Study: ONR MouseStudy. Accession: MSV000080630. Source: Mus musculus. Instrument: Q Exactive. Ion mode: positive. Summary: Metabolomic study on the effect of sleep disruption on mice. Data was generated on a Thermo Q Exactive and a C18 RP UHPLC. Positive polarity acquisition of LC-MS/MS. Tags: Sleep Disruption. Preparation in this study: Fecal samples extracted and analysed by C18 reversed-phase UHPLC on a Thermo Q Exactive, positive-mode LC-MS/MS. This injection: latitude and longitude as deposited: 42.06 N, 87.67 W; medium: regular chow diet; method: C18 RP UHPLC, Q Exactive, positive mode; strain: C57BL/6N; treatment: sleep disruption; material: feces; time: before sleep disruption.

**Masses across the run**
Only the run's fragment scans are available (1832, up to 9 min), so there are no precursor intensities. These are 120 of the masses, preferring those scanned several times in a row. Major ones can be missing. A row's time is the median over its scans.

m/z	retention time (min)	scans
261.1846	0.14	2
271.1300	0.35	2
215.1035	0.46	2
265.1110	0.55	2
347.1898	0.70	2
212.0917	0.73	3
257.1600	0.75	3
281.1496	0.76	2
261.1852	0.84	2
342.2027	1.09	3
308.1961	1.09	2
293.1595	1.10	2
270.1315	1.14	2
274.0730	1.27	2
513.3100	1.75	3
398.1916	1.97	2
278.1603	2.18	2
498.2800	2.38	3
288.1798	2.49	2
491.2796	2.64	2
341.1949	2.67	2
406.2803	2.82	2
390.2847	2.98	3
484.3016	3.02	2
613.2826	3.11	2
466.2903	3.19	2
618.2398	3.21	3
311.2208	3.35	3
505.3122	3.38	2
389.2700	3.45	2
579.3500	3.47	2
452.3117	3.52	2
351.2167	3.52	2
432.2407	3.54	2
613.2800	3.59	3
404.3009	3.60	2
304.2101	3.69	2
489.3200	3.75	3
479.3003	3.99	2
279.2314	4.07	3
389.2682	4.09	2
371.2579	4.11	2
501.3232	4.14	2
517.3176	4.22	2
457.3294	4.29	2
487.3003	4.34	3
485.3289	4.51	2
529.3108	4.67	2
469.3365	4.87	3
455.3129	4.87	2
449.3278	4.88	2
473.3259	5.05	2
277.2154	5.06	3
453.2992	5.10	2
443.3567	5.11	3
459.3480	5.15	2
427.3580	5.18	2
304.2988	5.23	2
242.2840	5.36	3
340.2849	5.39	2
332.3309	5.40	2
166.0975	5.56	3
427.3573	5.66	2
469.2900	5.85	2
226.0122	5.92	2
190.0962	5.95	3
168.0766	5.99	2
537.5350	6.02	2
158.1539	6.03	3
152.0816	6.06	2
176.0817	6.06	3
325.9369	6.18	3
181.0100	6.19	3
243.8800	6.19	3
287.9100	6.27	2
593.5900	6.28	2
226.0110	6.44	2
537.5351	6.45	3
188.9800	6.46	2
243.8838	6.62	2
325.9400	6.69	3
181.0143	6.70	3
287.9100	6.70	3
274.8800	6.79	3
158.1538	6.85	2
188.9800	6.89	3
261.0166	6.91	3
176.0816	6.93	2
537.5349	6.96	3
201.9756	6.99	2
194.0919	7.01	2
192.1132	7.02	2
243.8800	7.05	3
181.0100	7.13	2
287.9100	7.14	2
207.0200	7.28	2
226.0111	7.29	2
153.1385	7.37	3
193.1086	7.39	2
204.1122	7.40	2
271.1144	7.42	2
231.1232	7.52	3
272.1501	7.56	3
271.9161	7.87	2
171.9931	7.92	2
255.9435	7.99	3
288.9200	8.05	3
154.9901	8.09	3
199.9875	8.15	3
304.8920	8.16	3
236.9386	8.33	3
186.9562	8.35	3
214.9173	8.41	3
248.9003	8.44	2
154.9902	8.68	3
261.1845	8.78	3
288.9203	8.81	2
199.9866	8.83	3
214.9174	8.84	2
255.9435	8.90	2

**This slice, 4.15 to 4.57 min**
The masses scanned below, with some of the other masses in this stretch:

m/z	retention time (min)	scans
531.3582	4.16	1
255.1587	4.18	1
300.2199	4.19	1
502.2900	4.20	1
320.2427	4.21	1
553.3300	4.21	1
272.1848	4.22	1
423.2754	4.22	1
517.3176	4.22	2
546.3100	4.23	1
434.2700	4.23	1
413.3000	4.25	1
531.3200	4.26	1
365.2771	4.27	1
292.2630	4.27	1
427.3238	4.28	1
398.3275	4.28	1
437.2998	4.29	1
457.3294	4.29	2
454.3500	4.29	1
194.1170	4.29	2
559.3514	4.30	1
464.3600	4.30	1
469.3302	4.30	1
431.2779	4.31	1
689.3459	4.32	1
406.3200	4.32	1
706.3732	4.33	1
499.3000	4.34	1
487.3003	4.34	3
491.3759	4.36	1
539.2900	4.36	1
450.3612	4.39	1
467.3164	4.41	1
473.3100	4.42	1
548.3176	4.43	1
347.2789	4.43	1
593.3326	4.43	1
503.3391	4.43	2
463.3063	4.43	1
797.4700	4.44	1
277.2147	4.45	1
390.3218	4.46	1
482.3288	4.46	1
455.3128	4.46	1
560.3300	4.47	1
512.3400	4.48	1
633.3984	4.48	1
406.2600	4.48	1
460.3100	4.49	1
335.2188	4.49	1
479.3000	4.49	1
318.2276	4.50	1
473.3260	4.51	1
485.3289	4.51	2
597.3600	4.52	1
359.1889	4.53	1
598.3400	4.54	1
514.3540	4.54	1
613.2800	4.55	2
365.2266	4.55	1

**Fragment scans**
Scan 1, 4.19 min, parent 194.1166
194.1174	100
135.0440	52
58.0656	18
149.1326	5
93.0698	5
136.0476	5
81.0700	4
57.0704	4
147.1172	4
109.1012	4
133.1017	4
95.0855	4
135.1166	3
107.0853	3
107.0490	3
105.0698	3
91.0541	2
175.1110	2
Composition C11H16NO2+; not identified further.
Peak formulas, by exact mass: 194.1174 = C11H16NO2+ precursor; 135.1166 = C10H15+ (CHNO2 lost); 135.0440 = C8H7O2+ (C3H9N lost); 133.1017 = C10H13+ (CH3NO2 lost); 109.1012 = C8H13+ (C3H3NO2 lost); 107.0853 = C8H11+ (C3H5NO2 lost); 107.0490 = C7H7O+ (C4H9NO lost); 105.0698 = C8H9+ (C3H7NO2 lost); 95.0855 = C7H11+ (C4H5NO2 lost); 93.0698 = C7H9+; 91.0541 = C7H7+; 81.0700 = C6H9+; 58.0656 = C3H8N+; 57.0704 = C4H9+

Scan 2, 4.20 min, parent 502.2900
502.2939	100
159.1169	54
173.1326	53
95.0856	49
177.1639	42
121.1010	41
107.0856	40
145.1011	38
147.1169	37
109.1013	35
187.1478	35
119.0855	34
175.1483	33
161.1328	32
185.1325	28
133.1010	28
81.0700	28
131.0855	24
Fragments with one fitting formula: 173.1326 C13H17+, 161.1328 C12H17+, 159.1169 C12H15+, 147.1169 C11H15+, 145.1011 C11H13+, 133.1010 C10H13+, 131.0855 C10H11+, 119.0855 C9H11+, 109.1013 C8H13+, 107.0856 C8H11+, 95.0856 C7H11+, 81.0700 C6H9+. Tentative formulas, best first: C25H45NO7P+, score 0.14.

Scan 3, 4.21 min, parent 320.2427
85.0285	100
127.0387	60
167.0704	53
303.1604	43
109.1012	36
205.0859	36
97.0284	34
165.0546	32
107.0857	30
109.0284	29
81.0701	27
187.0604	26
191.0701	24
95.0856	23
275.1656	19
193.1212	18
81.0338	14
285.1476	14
Fragments with one fitting formula: 109.1012 C8H13+, 107.0857 C8H11+, 95.0856 C7H11+, 85.0285 C4H5O2+, 81.0701 C6H9+.

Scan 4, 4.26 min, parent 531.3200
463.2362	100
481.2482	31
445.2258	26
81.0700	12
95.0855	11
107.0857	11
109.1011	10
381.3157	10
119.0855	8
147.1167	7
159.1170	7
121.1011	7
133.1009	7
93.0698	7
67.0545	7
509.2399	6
Fragments with one fitting formula: 159.1170 C12H15+, 147.1167 C11H15+, 133.1009 C10H13+, 119.0855 C9H11+, 109.1011 C8H13+, 107.0857 C8H11+, 95.0855 C7H11+, 93.0698 C7H9+, 81.0700 C6H9+, 67.0545 C5H7+.

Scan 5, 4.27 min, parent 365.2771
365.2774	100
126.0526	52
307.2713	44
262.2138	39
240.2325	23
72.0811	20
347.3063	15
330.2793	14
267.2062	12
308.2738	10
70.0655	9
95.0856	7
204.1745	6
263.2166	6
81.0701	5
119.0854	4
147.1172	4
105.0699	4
Likely Lauramidopropyl betaine, CCCCCCCCCCCC(=O)NCCC[N+](C)(C)CC(=O)[O-] or a close isomer (C19H38N2O3, [M+Na]+).
Peak formulas, by exact mass: 365.2774 = C19H38N2NaO3+ precursor; 307.2713 = C17H36N2NaO+ (C2H2O2 lost); 267.2062 = C15H27N2O2+; 262.2138 = C15H29NNaO+; 240.2325 = C15H30NO+; 147.1172 = C11H15+; 126.0526 = C4H9NNaO2+; 119.0854 = C9H11+; 105.0699 = C8H9+; 95.0856 = C7H11+; 81.0701 = C6H9+; 72.0811 = C4H10N+; 70.0655 = C4H8N+

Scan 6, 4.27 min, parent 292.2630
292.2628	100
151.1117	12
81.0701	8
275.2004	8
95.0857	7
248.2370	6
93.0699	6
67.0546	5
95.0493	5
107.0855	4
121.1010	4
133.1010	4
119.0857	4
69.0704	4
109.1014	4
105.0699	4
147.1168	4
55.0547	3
Best ion formula, uncertain: C19H34NO+.
Peak formulas, by exact mass: 292.2628 = C19H34NO+ precursor; 248.2370 = C17H30N+ (C2H4O lost); 151.1117 = C10H15O+; 147.1168 = C11H15+; 133.1010 = C10H13+; 119.0857 = C9H11+; 109.1014 = C8H13+; 107.0855 = C8H11+; 105.0699 = C8H9+; 95.0857 = C7H11+; 95.0493 = C6H7O+; 93.0699 = C7H9+; 81.0701 = C6H9+; 69.0704 = C5H9+; 67.0546 = C5H7+; 55.0547 = C4H7+

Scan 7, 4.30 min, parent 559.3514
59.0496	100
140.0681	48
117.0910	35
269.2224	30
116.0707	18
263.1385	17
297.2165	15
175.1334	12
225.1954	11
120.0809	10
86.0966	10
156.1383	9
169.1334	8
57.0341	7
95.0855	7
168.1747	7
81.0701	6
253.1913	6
Fragments with one fitting formula: 168.1747 C11H22N+, 120.0809 C8H10N+, 116.0707 C5H10NO2+, 95.0855 C7H11+, 86.0966 C5H12N+, 81.0701 C6H9+, 59.0496 C3H7O+, 57.0341 C3H5O+.

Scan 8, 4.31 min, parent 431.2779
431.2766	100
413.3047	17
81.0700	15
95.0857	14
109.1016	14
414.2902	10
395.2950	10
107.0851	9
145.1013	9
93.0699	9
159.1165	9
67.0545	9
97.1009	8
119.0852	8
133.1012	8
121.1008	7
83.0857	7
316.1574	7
Fragments with one fitting formula: 159.1165 C12H15+, 145.1013 C11H13+, 133.1012 C10H13+, 119.0852 C9H11+, 109.1016 C8H13+, 107.0851 C8H11+, 97.1009 C7H13+, 95.0857 C7H11+, 93.0699 C7H9+, 83.0857 C6H11+, 81.0700 C6H9+, 67.0545 C5H7+.

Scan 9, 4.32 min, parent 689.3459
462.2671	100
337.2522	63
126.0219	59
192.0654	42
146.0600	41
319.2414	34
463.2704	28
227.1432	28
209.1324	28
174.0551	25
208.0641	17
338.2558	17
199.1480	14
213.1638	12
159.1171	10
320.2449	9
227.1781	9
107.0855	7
Fragments with one fitting formula: 159.1171 C12H15+, 107.0855 C8H11+.

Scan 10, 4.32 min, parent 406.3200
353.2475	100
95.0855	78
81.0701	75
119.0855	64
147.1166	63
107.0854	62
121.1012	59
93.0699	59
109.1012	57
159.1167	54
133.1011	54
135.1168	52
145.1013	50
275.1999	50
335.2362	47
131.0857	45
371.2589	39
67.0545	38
Fragments with one fitting formula: 159.1167 C12H15+, 147.1166 C11H15+, 145.1013 C11H13+, 135.1168 C10H15+, 133.1011 C10H13+, 131.0857 C10H11+, 119.0855 C9H11+, 109.1012 C8H13+, 107.0854 C8H11+, 95.0855 C7H11+, 93.0699 C7H9+, 81.0701 C6H9+, 67.0545 C5H7+.

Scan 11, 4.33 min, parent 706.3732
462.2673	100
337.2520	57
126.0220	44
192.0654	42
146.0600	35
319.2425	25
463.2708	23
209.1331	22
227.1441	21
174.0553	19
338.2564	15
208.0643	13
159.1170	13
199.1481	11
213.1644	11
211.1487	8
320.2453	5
Best ion formula, uncertain: C36H56N3O9S+.
Peak formulas, by exact mass: 227.1441 = C16H19O+; 213.1644 = C16H21+; 211.1487 = C16H19+; 208.0643 = C7H14NO4S+; 199.1481 = C15H19+; 192.0654 = C10H10NO3+; 174.0553 = C10H8NO2+; 159.1170 = C12H15+; 146.0600 = C9H8NO+; 126.0220 = C2H8NO3S+

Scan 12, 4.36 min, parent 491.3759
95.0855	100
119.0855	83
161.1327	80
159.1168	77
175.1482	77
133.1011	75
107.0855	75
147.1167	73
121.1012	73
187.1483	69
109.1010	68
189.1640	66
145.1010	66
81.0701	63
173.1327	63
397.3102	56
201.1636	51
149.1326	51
Tentative formulas, best first: C30H51O5+, score 0.61. Assuming C30H51O5+: assigned product ions: 397.3102 C27H41O2+, 201.1636 C15H21+, 189.1640 C14H21+, 187.1483 C14H19+, 175.1482 C13H19+, 173.1327 C13H17+, 161.1327 C12H17+, 159.1168 C12H15+, 149.1326 C11H17+, 147.1167 C11H15+, 145.1010 C11H13+, 133.1011 C10H13+, 119.0855 C9H11+, 109.1010 C8H13+, 107.0855 C8H11+, 95.0855 C7H11+, 81.0701 C6H9+.

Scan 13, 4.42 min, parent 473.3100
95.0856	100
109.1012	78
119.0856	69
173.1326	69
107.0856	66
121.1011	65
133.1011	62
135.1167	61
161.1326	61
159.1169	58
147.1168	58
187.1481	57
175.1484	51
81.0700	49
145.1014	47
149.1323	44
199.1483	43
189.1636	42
Tentative formulas, best first: C25H45O8+, score 0.51. Top candidate: [M+H]+ of C25H44O8. Assuming C25H45O8+: fragment formulas: 199.1483 C15H19+, 189.1636 C14H21+, 187.1481 C14H19+, 175.1484 C13H19+, 173.1326 C13H17+, 161.1326 C12H17+, 159.1169 C12H15+, 149.1323 C11H17+, 147.1168 C11H15+, 145.1014 C11H13+, 135.1167 C10H15+, 133.1011 C10H13+, 119.0856 C9H11+, 109.1012 C8H13+, 107.0856 C8H11+, 95.0856 C7H11+, 81.0700 C6H9+.

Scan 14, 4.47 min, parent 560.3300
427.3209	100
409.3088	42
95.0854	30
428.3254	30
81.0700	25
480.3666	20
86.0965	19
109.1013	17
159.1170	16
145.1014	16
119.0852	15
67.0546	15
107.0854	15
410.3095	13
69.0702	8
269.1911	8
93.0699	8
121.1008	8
Losses from the precursor: HPO3 to 480.3666. Fragments with one fitting formula: 159.1170 C12H15+, 145.1014 C11H13+, 119.0852 C9H11+, 109.1013 C8H13+, 107.0854 C8H11+, 95.0854 C7H11+, 93.0699 C7H9+, 86.0965 C5H12N+, 81.0700 C6H9+, 69.0702 C5H9+, 67.0546 C5H7+. Often a marker: 86.0965 (leucine or isoleucine immonium); isomers are possible.

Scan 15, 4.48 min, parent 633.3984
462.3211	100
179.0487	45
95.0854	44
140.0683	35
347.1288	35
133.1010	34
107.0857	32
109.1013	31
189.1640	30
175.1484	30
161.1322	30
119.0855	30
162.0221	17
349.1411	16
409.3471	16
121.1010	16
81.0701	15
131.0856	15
Best ion formula, uncertain: C36H57O9+.
Peak formulas, by exact mass: 409.3471 = C29H45O+; 347.1288 = C22H19O4+; 189.1640 = C14H21+; 179.0487 = C13H7O+; 175.1484 = C13H19+; 161.1322 = C12H17+; 133.1010 = C10H13+; 131.0856 = C10H11+; 119.0855 = C9H11+; 109.1013 = C8H13+; 107.0857 = C8H11+; 95.0854 = C7H11+; 81.0701 = C6H9+

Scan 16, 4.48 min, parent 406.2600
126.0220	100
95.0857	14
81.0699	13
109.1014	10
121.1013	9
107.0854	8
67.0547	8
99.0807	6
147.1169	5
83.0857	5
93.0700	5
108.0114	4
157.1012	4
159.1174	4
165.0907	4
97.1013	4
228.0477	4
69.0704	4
C20H40NO5S+; most likely C20H39NO5S as [M+H]+. No structure assigned. Likely class: Fatty Acyls.
Peak formulas, by exact mass: 165.0907 = C10H13O2+; 159.1174 = C12H15+; 157.1012 = C12H13+; 147.1169 = C11H15+; 126.0220 = C2H8NO3S+; 109.1014 = C8H13+; 108.0114 = C2H6NO2S+; 107.0854 = C8H11+; 99.0807 = C6H11O+; 97.1013 = C7H13+; 95.0857 = C7H11+; 93.0700 = C7H9+; 83.0857 = C6H11+; 81.0699 = C6H9+; 69.0704 = C5H9+; 67.0547 = C5H7+

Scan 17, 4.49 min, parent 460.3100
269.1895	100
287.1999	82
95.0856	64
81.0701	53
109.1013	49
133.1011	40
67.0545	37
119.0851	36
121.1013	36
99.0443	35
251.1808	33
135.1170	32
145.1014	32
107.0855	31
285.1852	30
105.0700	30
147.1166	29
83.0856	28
Fragments with one fitting formula: 147.1166 C11H15+, 145.1014 C11H13+, 135.1170 C10H15+, 133.1011 C10H13+, 119.0851 C9H11+, 109.1013 C8H13+, 107.0855 C8H11+, 105.0700 C8H9+, 95.0856 C7H11+, 83.0856 C6H11+, 81.0701 C6H9+, 67.0545 C5H7+.

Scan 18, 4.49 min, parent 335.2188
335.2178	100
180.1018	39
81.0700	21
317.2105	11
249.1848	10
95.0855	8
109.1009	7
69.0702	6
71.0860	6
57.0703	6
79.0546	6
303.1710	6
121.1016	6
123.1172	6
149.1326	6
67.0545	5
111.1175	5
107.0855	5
Fragments with one fitting formula: 149.1326 C11H17+, 123.1172 C9H15+, 111.1175 C8H15+, 109.1009 C8H13+, 107.0855 C8H11+, 95.0855 C7H11+, 81.0700 C6H9+, 79.0546 C6H7+, 71.0860 C5H11+, 69.0702 C5H9+, 67.0545 C5H7+, 57.0703 C4H9+. Tentative formulas, best first: C15H31N2O6+, score 0.10.

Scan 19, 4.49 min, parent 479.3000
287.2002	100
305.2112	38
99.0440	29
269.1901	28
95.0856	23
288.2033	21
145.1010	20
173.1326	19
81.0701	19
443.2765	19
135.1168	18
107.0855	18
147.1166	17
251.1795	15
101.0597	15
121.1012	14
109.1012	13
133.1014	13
C27H43O7+; most likely C27H42O7 as [M+H]+. No structure assigned. Likely class: Steroids and steroid derivatives.
Peak formulas, by exact mass: 443.2765 = C27H39O5+ (2 H2O lost); 305.2112 = C19H29O3+; 287.2002 = C19H27O2+; 269.1901 = C19H25O+; 251.1795 = C19H23+; 173.1326 = C13H17+; 147.1166 = C11H15+; 145.1010 = C11H13+; 135.1168 = C10H15+; 133.1014 = C10H13+; 109.1012 = C8H13+; 107.0855 = C8H11+; 101.0597 = C5H9O2+; 99.0440 = C5H7O2+; 95.0856 = C7H11+; 81.0701 = C6H9+

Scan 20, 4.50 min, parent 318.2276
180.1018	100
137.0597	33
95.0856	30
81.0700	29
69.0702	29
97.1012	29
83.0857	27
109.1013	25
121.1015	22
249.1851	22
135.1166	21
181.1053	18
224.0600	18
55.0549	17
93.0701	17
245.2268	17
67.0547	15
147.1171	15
Fragments with one fitting formula: 109.1013 C8H13+, 97.1012 C7H13+, 95.0856 C7H11+, 93.0701 C7H9+, 83.0857 C6H11+, 81.0700 C6H9+, 69.0702 C5H9+, 67.0547 C5H7+, 55.0549 C4H7+. Tentative formulas, best first: C16H32NO5+, score 0.26.

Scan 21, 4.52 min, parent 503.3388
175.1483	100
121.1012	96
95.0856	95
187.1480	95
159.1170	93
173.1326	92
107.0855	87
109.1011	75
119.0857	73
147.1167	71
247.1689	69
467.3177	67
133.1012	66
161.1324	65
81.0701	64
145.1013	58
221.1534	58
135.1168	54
C30H47O6+; most likely C30H46O6 as [M+H]+. No structure assigned.
Peak formulas, by exact mass: 467.3177 = C30H43O4+ (2 H2O lost); 247.1689 = C16H23O2+; 221.1534 = C14H21O2+; 187.1480 = C14H19+; 175.1483 = C13H19+; 173.1326 = C13H17+; 161.1324 = C12H17+; 159.1170 = C12H15+; 147.1167 = C11H15+; 145.1013 = C11H13+; 135.1168 = C10H15+; 133.1012 = C10H13+; 119.0857 = C9H11+; 109.1011 = C8H13+; 107.0855 = C8H11+; 95.0856 = C7H11+; 81.0701 = C6H9+

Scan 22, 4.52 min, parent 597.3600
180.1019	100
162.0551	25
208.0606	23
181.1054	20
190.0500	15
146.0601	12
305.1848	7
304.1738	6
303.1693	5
Best ion formula, uncertain: C33H49N4O6+. This ion alone may not settle the call.
Peak formulas, by exact mass: 305.1848 = C17H25N2O3+; 303.1693 = C17H23N2O3+; 208.0606 = C10H10NO4+; 190.0500 = C10H8NO3+; 180.1019 = C10H14NO2+; 162.0551 = C9H8NO2+; 146.0601 = C9H8NO+

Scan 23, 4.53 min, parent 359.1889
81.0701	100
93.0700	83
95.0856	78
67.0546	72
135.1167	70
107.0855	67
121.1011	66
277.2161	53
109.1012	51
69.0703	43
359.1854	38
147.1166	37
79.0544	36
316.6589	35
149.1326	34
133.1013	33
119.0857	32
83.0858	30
Fragments with one fitting formula: 149.1326 C11H17+, 147.1166 C11H15+, 135.1167 C10H15+, 133.1013 C10H13+, 119.0857 C9H11+, 109.1012 C8H13+, 107.0855 C8H11+, 95.0856 C7H11+, 93.0700 C7H9+, 83.0858 C6H11+, 81.0701 C6H9+, 79.0544 C6H7+, 69.0703 C5H9+, 67.0546 C5H7+. Tentative formulas, best first: C19H27N4OS+, score 0.15.

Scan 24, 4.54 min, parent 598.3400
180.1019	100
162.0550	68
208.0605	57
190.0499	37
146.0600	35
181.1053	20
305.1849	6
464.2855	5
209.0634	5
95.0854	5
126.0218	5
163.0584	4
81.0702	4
Tentative formulas, best first: C31H52NO8S+, score 0.10.

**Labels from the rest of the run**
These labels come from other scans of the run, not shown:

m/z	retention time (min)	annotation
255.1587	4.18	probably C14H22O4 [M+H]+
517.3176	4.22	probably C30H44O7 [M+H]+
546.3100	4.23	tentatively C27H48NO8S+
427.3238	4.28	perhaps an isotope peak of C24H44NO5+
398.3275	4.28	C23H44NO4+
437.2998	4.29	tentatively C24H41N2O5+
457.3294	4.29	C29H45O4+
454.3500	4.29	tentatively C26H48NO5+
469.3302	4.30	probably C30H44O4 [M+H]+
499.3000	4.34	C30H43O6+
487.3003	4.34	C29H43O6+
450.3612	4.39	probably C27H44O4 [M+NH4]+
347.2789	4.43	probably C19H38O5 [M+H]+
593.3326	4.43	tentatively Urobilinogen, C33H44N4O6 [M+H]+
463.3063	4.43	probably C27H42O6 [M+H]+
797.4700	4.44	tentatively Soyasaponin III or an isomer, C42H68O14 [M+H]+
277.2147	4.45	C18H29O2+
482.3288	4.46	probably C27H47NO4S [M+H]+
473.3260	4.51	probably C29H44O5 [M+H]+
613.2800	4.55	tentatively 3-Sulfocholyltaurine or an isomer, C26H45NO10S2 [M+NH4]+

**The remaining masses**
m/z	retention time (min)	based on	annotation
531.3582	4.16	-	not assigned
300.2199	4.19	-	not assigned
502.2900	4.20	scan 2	not assigned
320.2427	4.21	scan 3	not assigned
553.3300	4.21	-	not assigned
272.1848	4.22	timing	probably [M+NH4]+ of the molecule that gives 255.1587 (C14H22O4)
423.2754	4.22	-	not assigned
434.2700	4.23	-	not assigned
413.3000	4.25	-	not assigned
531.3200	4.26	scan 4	not assigned
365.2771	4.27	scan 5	likely Lauramidopropyl betaine or an isomer, C19H38N2O3 [M+Na]+, usually a lab contaminant
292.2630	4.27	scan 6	tentatively C19H34NO+
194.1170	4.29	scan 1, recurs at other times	C11H16NO2+ (perhaps background, or a peak's tail)
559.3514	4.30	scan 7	not assigned
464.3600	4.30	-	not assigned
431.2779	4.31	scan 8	not assigned
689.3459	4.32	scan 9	not assigned
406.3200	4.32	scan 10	not assigned
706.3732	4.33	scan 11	tentatively C36H56N3O9S+
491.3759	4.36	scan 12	not assigned
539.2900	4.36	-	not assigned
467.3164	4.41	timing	probably [M+H-2H2O]+ of the molecule that gives 503.3391 (C30H46O6)
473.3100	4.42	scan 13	not assigned
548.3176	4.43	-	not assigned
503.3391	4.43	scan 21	probably C30H46O6 [M+H]+
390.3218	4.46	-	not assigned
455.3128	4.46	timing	probably [M+H-H2O]+ of the molecule that gives 473.3260 (C29H44O5)
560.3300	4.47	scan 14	not assigned
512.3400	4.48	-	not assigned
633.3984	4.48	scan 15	tentatively C36H57O9+
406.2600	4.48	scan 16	probably C20H39NO5S [M+H]+
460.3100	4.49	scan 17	not assigned
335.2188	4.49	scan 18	not assigned
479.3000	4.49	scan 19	probably C27H42O7 [M+H]+
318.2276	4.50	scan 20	not assigned
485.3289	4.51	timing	probably [M+H-H2O]+ of the molecule that gives 503.3391 (C30H46O6)
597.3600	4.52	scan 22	tentatively C33H49N4O6+
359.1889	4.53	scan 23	not assigned
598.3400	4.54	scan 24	not assigned
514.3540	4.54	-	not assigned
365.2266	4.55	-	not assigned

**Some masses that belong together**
- At 4.18 min, 2 masses probably come from one molecule, C14H22O4: 255.1587 [M+H]+ and 272.1848 [M+NH4]+.
- At 4.43 min, 3 masses probably come from one molecule, C30H46O6: 503.3391 [M+H]+, 485.3289 [M+H-H2O]+ and 467.3164 [M+H-2H2O]+.
- At 4.51 min, 2 masses probably come from one molecule, C29H44O5: 473.3260 [M+H]+ and 455.3128 [M+H-H2O]+.